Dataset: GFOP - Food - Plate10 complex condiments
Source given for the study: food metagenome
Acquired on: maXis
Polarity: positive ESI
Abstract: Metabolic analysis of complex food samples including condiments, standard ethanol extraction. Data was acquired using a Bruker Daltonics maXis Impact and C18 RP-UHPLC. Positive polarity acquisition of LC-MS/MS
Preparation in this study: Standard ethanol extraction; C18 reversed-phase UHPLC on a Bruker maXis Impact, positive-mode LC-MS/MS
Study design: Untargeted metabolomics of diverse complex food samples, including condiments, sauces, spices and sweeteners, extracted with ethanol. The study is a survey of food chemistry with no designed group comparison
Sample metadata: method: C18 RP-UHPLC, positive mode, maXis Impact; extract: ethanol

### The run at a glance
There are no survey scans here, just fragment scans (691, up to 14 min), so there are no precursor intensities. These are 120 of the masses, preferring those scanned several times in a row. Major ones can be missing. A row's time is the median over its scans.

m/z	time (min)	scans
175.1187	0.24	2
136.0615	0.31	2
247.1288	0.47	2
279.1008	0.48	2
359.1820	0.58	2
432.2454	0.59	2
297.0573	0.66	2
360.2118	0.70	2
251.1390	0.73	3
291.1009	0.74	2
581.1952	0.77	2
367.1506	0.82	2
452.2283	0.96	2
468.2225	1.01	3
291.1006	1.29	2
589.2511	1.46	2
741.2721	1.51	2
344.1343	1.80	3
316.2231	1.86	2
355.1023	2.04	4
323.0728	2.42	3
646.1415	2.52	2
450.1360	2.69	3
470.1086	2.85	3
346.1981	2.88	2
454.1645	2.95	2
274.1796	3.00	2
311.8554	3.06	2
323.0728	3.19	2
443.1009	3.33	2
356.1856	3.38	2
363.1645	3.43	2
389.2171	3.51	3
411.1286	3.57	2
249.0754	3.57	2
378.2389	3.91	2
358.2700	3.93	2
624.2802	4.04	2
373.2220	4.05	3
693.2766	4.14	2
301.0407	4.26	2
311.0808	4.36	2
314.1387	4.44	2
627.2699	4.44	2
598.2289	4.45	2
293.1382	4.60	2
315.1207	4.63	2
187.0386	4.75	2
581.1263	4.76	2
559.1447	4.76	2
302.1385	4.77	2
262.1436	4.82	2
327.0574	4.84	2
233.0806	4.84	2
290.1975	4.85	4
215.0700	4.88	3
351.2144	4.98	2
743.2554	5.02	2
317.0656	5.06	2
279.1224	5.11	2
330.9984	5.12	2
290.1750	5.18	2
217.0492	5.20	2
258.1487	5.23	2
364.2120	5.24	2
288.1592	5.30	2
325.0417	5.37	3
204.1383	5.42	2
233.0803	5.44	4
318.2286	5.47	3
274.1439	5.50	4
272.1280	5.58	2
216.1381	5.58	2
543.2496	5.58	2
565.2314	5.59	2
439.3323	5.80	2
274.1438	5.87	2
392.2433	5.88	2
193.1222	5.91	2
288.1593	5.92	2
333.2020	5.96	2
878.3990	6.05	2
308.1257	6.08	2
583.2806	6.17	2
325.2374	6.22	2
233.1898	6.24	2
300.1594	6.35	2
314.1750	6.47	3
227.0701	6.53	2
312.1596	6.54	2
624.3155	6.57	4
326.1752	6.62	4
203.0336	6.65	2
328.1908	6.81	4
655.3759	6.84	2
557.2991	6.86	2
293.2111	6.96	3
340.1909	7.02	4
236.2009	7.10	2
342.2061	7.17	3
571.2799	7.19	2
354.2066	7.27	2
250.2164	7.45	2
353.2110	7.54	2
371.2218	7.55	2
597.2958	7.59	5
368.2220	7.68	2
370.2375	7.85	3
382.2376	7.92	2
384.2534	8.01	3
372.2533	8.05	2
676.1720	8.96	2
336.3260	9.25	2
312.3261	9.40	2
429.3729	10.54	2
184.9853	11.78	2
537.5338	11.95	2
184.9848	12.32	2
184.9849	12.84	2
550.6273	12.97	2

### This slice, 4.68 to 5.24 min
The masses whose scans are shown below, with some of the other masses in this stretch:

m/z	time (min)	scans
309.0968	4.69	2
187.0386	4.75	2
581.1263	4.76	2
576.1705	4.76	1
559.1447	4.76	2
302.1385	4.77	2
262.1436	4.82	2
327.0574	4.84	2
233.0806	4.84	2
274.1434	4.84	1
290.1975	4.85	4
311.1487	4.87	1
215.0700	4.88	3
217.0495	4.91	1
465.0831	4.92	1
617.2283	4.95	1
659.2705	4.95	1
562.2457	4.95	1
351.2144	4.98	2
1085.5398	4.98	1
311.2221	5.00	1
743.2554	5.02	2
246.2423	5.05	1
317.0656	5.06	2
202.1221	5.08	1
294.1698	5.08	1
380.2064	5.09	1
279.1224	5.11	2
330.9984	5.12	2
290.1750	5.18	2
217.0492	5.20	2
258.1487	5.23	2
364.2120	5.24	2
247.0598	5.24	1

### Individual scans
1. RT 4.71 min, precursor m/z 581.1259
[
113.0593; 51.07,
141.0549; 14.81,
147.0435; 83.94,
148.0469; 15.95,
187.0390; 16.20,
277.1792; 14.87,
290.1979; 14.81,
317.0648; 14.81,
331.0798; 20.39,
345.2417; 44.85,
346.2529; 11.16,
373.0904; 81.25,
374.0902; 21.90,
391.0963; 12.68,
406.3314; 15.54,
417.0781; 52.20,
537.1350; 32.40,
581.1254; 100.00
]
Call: Neutral losses: CO2 to 537.1350. Best ion formula, uncertain: C27H26NaO13+.

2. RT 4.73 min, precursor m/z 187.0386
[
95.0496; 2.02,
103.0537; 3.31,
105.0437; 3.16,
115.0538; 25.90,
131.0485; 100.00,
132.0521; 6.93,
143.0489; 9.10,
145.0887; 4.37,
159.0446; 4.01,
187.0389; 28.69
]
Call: Composition C11H7O3+; not identified further. Likely class: Coumarins and derivatives.

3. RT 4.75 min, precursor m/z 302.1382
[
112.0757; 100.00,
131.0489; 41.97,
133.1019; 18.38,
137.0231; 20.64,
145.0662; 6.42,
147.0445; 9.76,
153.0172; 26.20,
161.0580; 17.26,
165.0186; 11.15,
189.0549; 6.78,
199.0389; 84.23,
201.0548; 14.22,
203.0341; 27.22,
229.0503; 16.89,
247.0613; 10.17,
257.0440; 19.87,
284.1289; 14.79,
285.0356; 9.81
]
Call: Assigned product ions: 199.0389 C12H7O3+, 112.0757 C6H10NO+. Tentatively O=C(C1OC1C=Cc1ccc2c(c1)OCO2)N1CCCCC1 or a related isomer (C17H19NO4, [M+H]+). Likely class: Benzodioxoles.
Ranked candidates for C17H19NO4 [M+H]+: O=C(C1OC1C=Cc1ccc2c(c1)OCO2)N1CCCCC1, p=0.22; none of these, p=0.78

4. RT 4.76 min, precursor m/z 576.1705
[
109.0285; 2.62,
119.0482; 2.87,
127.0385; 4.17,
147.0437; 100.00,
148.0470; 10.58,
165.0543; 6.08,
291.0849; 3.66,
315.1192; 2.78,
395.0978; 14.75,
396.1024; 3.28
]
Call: C27H30NO13+; most likely C27H26O13 as [M+NH4]+. No structure assigned.
Ranked candidates for C27H26O13 [M+NH4]+: O=C(O)CC(=O)OCC1OC(OC(=O)C=Cc2ccc(O)cc2)C(O)C(OC(=O)C=Cc2ccc(O)cc2)C1O (in silico), p=0.13; O=C(O)CC(=O)OCC1OC(OC(=O)C=Cc2ccc(O)cc2)C(OC(=O)C=Cc2ccc(O)cc2)C(O)C1O (in silico), p=0.04; none of these, p=0.83

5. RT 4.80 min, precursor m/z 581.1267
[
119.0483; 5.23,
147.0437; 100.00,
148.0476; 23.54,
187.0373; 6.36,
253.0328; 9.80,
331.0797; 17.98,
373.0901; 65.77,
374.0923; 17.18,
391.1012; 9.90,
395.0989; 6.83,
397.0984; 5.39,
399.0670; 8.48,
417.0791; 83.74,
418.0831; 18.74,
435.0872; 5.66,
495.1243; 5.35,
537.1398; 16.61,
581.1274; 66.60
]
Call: Comes out with scan 4, and the two masses fit one molecule, C27H26O13, as [M+NH4]+ there and [M+Na]+ here. That would make the ion C27H26NaO13+.
Ranked candidates for C27H26O13 [M+Na]+: O=C(O)CC(=O)OCC1OC(OC(=O)C=Cc2ccc(O)cc2)C(O)C(OC(=O)C=Cc2ccc(O)cc2)C1O (in silico), p=0.09; O=C(O)CC(=O)OCC1OC(OC(=O)C=Cc2ccc(O)cc2)C(OC(=O)C=Cc2ccc(O)cc2)C(O)C1O (in silico), p=0.06; O=C(O)CC(=O)OCC1OC(OC(=O)C=Cc2ccc(O)cc2)C(O)C(O)C1OC(=O)C=Cc1ccc(O)cc1 (in silico), p=0.03; none of these, p=0.82

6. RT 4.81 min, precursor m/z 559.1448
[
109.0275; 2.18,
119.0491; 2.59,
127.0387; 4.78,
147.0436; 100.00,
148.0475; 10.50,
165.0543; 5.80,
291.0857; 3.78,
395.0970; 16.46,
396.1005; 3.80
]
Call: Appears at about the same time as scan 4, and together they fit one molecule, C27H26O13, as [M+NH4]+ there and [M+H]+ here. The ion is then C27H27O13+.
Ranked candidates for C27H26O13 [M+H]+: O=C(O)CC(=O)OCC1OC(OC(=O)C=Cc2ccc(O)cc2)C(O)C(OC(=O)C=Cc2ccc(O)cc2)C1O (in silico), p=0.17; O=C(O)CC(=O)OCC1OC(OC(=O)C=Cc2ccc(O)cc2)C(OC(=O)C=Cc2ccc(O)cc2)C(O)C1O (in silico), p=0.03; none of these, p=0.80

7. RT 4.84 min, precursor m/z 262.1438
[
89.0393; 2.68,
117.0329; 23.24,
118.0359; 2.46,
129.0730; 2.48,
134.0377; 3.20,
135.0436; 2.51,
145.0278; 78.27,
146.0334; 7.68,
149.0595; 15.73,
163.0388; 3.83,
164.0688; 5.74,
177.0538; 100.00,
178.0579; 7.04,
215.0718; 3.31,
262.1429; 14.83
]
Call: Composition C15H20NO3+; not identified further. Likely class: Cinnamic acids and derivatives.

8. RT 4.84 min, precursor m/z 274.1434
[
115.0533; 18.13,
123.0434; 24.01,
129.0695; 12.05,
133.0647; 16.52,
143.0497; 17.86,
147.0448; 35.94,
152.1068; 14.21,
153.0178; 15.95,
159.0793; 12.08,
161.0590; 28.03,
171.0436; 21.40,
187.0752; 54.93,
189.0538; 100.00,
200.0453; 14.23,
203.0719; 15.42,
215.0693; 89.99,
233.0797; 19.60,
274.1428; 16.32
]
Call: Composition C16H20NO3+; not identified further.
Ranked candidates for C16H19NO3 [M+H]+: O=C(C=CC=Cc1ccc(O)c(O)c1)N1CCCCC1, p=0.36; none of these, p=0.64

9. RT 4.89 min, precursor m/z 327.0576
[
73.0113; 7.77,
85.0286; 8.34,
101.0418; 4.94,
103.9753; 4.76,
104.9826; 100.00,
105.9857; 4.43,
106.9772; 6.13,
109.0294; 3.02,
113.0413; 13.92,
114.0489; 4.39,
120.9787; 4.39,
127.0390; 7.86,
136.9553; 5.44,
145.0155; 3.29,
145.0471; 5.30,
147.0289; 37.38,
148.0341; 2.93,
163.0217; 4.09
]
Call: Low-mass fragments fit 127.0390 C6H7O3+, 85.0286 C4H5O2+. Tentative formulas, best first: C12H15N4O3S2+ 0.16.

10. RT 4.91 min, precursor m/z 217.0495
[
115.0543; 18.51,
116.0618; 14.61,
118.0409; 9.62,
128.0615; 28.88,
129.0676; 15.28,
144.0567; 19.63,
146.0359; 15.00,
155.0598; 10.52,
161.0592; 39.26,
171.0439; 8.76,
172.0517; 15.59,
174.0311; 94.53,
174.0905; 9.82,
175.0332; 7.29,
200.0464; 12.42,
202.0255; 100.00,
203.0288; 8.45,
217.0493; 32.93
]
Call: Tentatively Bergapten, COc1c2ccoc2cc2oc(=O)ccc12 or a related isomer (C12H8O4, [M+H]+). This spectrum alone may not be enough to confirm it.
Ranked candidates for C12H8O4 [M+H]+: Bergapten, COc1c2ccoc2cc2oc(=O)ccc12, p=0.33; methoxsalen, COc1c2occc2cc2ccc(=O)oc12, p=0.04; 4-methoxyfuro[2,3-f]chromen-7-one, COc1cc2oc(=O)ccc2c2occc12, p=0.04; none of these, p=0.59

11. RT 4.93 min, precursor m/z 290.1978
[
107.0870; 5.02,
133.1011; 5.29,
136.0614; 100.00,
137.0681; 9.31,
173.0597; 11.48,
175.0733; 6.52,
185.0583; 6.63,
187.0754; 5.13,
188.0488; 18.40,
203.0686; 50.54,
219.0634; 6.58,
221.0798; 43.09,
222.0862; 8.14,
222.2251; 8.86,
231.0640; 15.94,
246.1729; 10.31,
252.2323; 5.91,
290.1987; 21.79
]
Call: Low-mass fragments fit 136.0614 C5H6N5+.

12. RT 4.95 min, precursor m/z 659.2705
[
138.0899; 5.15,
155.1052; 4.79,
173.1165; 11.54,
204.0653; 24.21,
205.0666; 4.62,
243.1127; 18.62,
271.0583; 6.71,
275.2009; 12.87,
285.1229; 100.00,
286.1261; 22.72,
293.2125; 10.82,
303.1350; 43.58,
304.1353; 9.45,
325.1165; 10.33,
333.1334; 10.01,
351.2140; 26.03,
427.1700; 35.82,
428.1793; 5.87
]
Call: Low-mass fragments fit 173.1165 C9H17O3+. Tentative formulas, best first: C35H39N4O9+ 0.15.

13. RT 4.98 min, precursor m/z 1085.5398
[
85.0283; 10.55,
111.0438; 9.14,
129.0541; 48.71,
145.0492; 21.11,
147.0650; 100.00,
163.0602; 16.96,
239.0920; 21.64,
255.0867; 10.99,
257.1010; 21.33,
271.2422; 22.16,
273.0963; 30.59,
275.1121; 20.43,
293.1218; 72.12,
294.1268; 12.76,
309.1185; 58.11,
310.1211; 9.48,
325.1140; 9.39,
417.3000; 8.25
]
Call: Putatively Capsianoside ii (C50H84O25, [M+H]+): C=CC(C)(CCC=C(C)CCC=C(C)CCC=C(C)COC1OC(C)C(O)C(OC2OC(COC3OC(C)C(O)C(O)C3O)C(O)C(O)C2O)C1O)OC1OC(CO)C(O)C(O)C1OC1OC(CO)C(O)C(O)C1O A positional isomer or stereoisomer could give the same spectrum. Compound class: Lipids and lipid-like molecules / Prenol lipids.

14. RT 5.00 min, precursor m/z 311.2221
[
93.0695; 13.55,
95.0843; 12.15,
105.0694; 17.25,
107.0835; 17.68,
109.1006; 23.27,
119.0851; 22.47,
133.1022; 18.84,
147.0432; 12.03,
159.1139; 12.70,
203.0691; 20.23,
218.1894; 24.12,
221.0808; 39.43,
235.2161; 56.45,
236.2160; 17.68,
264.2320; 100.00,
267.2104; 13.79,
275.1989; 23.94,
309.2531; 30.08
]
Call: Fragment formulas: 147.0432 C9H7O2+, 119.0851 C9H11+, 109.1006 C8H13+, 105.0694 C8H9+, 93.0695 C7H9+. Best ion formula, uncertain: C18H31O4+. Some main peaks are unassigned, so the spectrum may be mixed.

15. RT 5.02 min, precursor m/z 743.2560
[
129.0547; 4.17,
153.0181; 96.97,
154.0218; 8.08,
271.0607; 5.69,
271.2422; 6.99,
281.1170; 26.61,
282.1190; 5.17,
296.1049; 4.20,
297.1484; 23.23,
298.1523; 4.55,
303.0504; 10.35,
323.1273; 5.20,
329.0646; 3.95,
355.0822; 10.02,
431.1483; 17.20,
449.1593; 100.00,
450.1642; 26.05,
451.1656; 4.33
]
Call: Tentative formulas, best first: C38H39N4O12+ 0.10.

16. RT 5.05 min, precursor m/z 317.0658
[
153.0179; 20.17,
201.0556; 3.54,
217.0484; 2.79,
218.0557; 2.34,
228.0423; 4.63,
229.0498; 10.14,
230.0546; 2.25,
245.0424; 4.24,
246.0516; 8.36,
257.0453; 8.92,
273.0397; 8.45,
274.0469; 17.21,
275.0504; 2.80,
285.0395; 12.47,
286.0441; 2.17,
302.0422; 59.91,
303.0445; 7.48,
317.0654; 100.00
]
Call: Composition C16H13O7+; not identified further. Likely class: Flavonoids.

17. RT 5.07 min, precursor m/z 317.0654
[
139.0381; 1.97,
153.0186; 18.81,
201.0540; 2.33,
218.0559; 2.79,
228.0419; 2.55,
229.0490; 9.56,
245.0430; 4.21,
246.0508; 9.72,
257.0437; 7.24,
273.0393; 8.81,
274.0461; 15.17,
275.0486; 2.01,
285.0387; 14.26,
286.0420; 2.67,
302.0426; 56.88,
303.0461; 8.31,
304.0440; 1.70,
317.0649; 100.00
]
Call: Neutral losses: CH4O to 285.0387, C2H4O2 to 257.0437. Composition C16H13O7+; not identified further. Likely class: Flavonoids.

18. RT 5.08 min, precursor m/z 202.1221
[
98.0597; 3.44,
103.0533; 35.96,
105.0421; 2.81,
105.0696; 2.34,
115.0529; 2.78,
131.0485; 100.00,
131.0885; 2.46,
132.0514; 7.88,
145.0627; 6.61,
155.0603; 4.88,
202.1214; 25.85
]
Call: Composition C13H16NO+; not identified further. Likely class: Cinnamic acids and derivatives.

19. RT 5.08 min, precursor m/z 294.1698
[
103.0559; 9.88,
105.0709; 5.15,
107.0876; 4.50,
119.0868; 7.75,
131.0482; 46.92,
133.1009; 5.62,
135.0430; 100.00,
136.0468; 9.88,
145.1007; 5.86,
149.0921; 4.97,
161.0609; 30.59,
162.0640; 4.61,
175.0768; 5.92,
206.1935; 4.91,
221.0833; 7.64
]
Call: Low-mass fragments fit 145.1007 C11H13+, 133.1009 C10H13+.

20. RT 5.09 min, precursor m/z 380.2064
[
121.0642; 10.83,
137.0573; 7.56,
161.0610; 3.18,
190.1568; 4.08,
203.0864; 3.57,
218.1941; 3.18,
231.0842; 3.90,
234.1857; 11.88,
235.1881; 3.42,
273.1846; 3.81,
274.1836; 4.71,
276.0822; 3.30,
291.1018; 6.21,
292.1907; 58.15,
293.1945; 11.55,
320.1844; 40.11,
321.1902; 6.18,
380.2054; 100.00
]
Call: Composition C20H30NO6+; not identified further.

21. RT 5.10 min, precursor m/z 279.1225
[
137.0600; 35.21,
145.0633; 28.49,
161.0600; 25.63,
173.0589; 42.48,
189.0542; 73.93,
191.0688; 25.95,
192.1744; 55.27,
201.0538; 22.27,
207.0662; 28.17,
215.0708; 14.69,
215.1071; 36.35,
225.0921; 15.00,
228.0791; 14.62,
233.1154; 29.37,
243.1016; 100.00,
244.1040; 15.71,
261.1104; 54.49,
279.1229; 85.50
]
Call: Assigned ions: 243.1016 C15H15O3+, 189.0542 C11H9O3+, 173.0589 C11H9O2+. C15H19O5+; most likely C15H18O5 as [M+H]+. No structure assigned.

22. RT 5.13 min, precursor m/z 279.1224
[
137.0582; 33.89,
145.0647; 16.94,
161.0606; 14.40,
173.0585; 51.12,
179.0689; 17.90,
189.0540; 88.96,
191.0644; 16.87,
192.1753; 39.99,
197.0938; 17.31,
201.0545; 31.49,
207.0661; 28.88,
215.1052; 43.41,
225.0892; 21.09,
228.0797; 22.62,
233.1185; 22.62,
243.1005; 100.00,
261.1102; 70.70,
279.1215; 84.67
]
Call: Neutral losses: H2O to 261.1102, 2 H2O to 243.1005, 3 H2O to 225.0892, CH2O2 + H2O to 215.1052.

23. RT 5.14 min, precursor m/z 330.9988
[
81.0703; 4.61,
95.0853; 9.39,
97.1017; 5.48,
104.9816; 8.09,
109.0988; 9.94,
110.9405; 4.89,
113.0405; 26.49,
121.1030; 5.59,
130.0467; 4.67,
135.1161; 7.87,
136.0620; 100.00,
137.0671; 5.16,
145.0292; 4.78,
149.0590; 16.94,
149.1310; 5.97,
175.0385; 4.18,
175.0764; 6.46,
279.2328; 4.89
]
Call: Low-mass fragments fit 95.0853 C7H11+.

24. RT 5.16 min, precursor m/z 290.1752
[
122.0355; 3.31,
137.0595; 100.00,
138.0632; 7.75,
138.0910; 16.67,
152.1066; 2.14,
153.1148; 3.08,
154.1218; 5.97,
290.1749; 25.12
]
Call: Assigned product ions: 154.1218 C9H16NO+, 138.0910 C8H12NO+, 137.0595 C8H9O2+. Composition C17H24NO3+; not identified further. Likely class: Phenols.

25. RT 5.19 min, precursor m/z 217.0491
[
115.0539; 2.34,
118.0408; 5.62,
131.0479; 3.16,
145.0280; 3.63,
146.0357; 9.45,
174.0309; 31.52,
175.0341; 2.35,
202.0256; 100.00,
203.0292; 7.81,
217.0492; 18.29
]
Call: Assigned ions: 131.0479 C9H7O+, 115.0539 C9H7+. Bergapten, C12H8O4, [M+H]+, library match (level 2). SMILES COc1c2ccoc2cc2oc(=O)ccc12 The spectrum does not separate it from Isobergaptene (COc1cc2occc2c2oc(=O)ccc12). (Phenylpropanoids and polyketides > Coumarins and derivatives)

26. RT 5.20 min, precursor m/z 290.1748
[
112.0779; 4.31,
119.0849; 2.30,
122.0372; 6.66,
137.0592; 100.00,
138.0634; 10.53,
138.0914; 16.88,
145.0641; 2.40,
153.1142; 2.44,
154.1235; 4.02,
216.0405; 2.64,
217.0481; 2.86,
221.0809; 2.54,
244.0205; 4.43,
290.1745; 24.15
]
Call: Low-mass fragments fit 138.0914 C8H12NO+. Tentative formulas, best first: C17H24NO3+ 0.80. Top candidate: [M+H]+ of C17H23NO3.

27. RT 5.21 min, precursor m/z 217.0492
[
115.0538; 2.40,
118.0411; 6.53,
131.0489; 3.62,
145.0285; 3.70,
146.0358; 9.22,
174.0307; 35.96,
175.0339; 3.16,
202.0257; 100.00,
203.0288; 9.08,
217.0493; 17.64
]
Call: Likely Bergapten, COc1c2ccoc2cc2oc(=O)ccc12 or a close isomer (C12H8O4, [M+H]+). Likely class: Coumarins and derivatives.
Ranked candidates for C12H8O4 [M+H]+: Bergapten, COc1c2ccoc2cc2oc(=O)ccc12, p=0.46; methoxsalen, COc1c2occc2cc2ccc(=O)oc12, p=0.06; 4-methoxyfuro[2,3-f]chromen-7-one, COc1cc2oc(=O)ccc2c2occc12, p=0.06; none of these, p=0.42

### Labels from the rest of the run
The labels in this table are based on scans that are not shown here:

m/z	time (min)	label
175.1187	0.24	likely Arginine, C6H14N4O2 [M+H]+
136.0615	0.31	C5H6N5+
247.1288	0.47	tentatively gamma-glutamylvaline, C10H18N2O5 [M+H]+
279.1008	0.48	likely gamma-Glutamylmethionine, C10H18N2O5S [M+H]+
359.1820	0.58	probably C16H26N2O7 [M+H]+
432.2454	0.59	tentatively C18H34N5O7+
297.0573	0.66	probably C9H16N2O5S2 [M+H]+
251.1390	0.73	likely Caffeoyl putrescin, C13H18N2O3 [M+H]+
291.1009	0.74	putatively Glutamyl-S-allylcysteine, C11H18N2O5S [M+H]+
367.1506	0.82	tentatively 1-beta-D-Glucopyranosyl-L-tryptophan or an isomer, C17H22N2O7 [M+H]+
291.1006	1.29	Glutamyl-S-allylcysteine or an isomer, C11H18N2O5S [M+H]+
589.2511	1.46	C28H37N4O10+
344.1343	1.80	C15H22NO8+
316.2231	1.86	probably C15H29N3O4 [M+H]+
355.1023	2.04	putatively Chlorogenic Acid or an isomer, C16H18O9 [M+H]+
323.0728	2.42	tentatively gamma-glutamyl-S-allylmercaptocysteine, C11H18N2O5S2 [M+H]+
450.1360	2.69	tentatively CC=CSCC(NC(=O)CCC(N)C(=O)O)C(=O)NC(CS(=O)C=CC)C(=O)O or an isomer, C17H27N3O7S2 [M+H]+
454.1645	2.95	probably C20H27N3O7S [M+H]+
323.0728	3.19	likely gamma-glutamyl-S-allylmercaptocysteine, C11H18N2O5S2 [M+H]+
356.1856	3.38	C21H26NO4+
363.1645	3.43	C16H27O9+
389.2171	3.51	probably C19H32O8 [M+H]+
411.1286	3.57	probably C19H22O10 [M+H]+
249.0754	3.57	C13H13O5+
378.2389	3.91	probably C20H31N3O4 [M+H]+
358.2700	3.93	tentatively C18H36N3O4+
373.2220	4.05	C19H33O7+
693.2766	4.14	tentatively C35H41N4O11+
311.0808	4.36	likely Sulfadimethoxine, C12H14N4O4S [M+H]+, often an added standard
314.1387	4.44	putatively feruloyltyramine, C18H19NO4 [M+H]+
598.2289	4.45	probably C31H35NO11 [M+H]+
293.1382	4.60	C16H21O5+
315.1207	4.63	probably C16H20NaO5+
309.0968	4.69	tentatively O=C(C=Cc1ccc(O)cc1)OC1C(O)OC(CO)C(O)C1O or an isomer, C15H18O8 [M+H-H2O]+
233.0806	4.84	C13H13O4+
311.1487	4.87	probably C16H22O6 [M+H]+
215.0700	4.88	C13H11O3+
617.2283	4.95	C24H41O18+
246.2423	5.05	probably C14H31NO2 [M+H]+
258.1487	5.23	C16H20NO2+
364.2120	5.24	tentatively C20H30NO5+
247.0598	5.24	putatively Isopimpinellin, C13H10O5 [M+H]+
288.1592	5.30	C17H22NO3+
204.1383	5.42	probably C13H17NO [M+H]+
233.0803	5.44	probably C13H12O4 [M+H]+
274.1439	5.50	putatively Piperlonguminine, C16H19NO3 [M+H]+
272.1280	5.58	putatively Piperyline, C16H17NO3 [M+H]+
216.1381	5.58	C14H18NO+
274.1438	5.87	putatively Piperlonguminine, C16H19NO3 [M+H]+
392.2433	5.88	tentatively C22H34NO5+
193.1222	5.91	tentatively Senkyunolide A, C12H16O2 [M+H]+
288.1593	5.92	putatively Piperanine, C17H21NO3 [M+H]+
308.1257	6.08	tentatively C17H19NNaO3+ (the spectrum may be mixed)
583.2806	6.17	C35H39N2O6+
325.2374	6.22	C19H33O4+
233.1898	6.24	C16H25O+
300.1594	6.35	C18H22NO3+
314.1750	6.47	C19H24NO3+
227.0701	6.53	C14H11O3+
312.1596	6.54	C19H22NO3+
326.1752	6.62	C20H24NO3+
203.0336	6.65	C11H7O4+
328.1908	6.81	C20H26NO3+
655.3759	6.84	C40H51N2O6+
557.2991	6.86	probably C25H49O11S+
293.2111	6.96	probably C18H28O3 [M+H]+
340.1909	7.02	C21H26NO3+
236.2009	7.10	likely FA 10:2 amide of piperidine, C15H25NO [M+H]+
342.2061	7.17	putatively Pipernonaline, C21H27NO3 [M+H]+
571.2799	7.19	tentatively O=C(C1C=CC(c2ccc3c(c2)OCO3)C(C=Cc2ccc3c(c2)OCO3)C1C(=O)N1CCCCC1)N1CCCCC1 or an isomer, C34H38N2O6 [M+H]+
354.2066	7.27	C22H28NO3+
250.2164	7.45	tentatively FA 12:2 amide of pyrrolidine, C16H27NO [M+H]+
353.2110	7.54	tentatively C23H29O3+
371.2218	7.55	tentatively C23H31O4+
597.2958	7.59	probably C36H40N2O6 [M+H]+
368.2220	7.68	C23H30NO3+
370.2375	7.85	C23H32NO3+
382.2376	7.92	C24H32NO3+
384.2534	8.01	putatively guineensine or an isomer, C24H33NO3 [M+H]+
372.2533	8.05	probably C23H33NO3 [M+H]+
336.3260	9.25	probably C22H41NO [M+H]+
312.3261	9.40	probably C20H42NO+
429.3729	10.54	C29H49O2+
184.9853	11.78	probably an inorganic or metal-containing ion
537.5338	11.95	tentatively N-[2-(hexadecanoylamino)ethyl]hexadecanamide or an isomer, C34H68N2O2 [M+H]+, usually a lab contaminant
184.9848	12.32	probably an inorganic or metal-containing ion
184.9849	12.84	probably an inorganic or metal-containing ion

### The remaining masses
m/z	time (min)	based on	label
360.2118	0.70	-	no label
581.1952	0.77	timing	probably [2M+H]+ of the molecule that gives 291.1009 (putatively Glutamyl-S-allylcysteine)
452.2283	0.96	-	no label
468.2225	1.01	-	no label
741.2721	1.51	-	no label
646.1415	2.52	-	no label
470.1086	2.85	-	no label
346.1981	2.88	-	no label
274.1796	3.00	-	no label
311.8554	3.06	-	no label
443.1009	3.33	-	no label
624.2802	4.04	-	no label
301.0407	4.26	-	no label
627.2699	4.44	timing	probably [2M+H]+ of the molecule that gives 314.1387 (putatively feruloyltyramine)
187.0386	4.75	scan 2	C11H7O3+
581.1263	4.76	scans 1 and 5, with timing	probably [M+Na]+ of the molecule that gives 559.1447 (C27H26O13)
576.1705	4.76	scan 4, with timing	probably [M+NH4]+ of the molecule that gives 559.1447 (C27H26O13)
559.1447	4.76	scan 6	probably C27H26O13 [M+H]+
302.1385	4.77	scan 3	tentatively O=C(C1OC1C=Cc1ccc2c(c1)OCO2)N1CCCCC1 or an isomer, C17H19NO4 [M+H]+
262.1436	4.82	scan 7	C15H20NO3+
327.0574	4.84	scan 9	no label
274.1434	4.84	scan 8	C16H20NO3+
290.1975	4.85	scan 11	no label
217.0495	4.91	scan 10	tentatively Bergapten or an isomer, C12H8O4 [M+H]+
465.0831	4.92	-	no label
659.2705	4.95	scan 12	no label
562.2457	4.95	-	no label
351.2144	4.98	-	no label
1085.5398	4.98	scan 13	putatively Capsianoside ii or an isomer, C50H84O25 [M+H]+
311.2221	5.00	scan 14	tentatively C18H31O4+ (the spectrum may be mixed)
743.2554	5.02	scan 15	no label
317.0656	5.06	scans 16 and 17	C16H13O7+
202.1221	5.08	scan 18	C13H16NO+
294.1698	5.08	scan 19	no label
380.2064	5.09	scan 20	C20H30NO6+
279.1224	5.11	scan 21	probably C15H18O5 [M+H]+
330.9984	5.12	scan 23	no label
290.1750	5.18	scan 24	C17H24NO3+
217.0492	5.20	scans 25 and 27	putatively Bergapten or an isomer, C12H8O4 [M+H]+
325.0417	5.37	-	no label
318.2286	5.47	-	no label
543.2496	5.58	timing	probably [2M+H]+ of the molecule that gives 272.1280 (putatively Piperyline)
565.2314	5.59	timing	probably [2M+Na]+ of the molecule that gives 272.1280 (putatively Piperyline)
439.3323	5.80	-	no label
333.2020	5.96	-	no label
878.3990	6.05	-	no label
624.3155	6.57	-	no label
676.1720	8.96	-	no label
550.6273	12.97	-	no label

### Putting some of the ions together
- At 0.74 min, 2 masses probably come from one molecule, putatively Glutamyl-S-allylcysteine (C11H18N2O5S): 291.1009 [M+H]+ and 581.1952 [2M+H]+.
- At 4.44 min, 2 masses probably come from one molecule, putatively feruloyltyramine (C18H19NO4): 314.1387 [M+H]+ and 627.2699 [2M+H]+.
- At 4.76 min, 3 masses probably come from one molecule, C27H26O13: 559.1447 [M+H]+, 581.1263 [M+Na]+ and 576.1705 [M+NH4]+.
- At 5.58 min, 3 masses probably come from one molecule, putatively Piperyline (C16H17NO3): 272.1280 [M+H]+, 543.2496 [2M+H]+ and 565.2314 [2M+Na]+.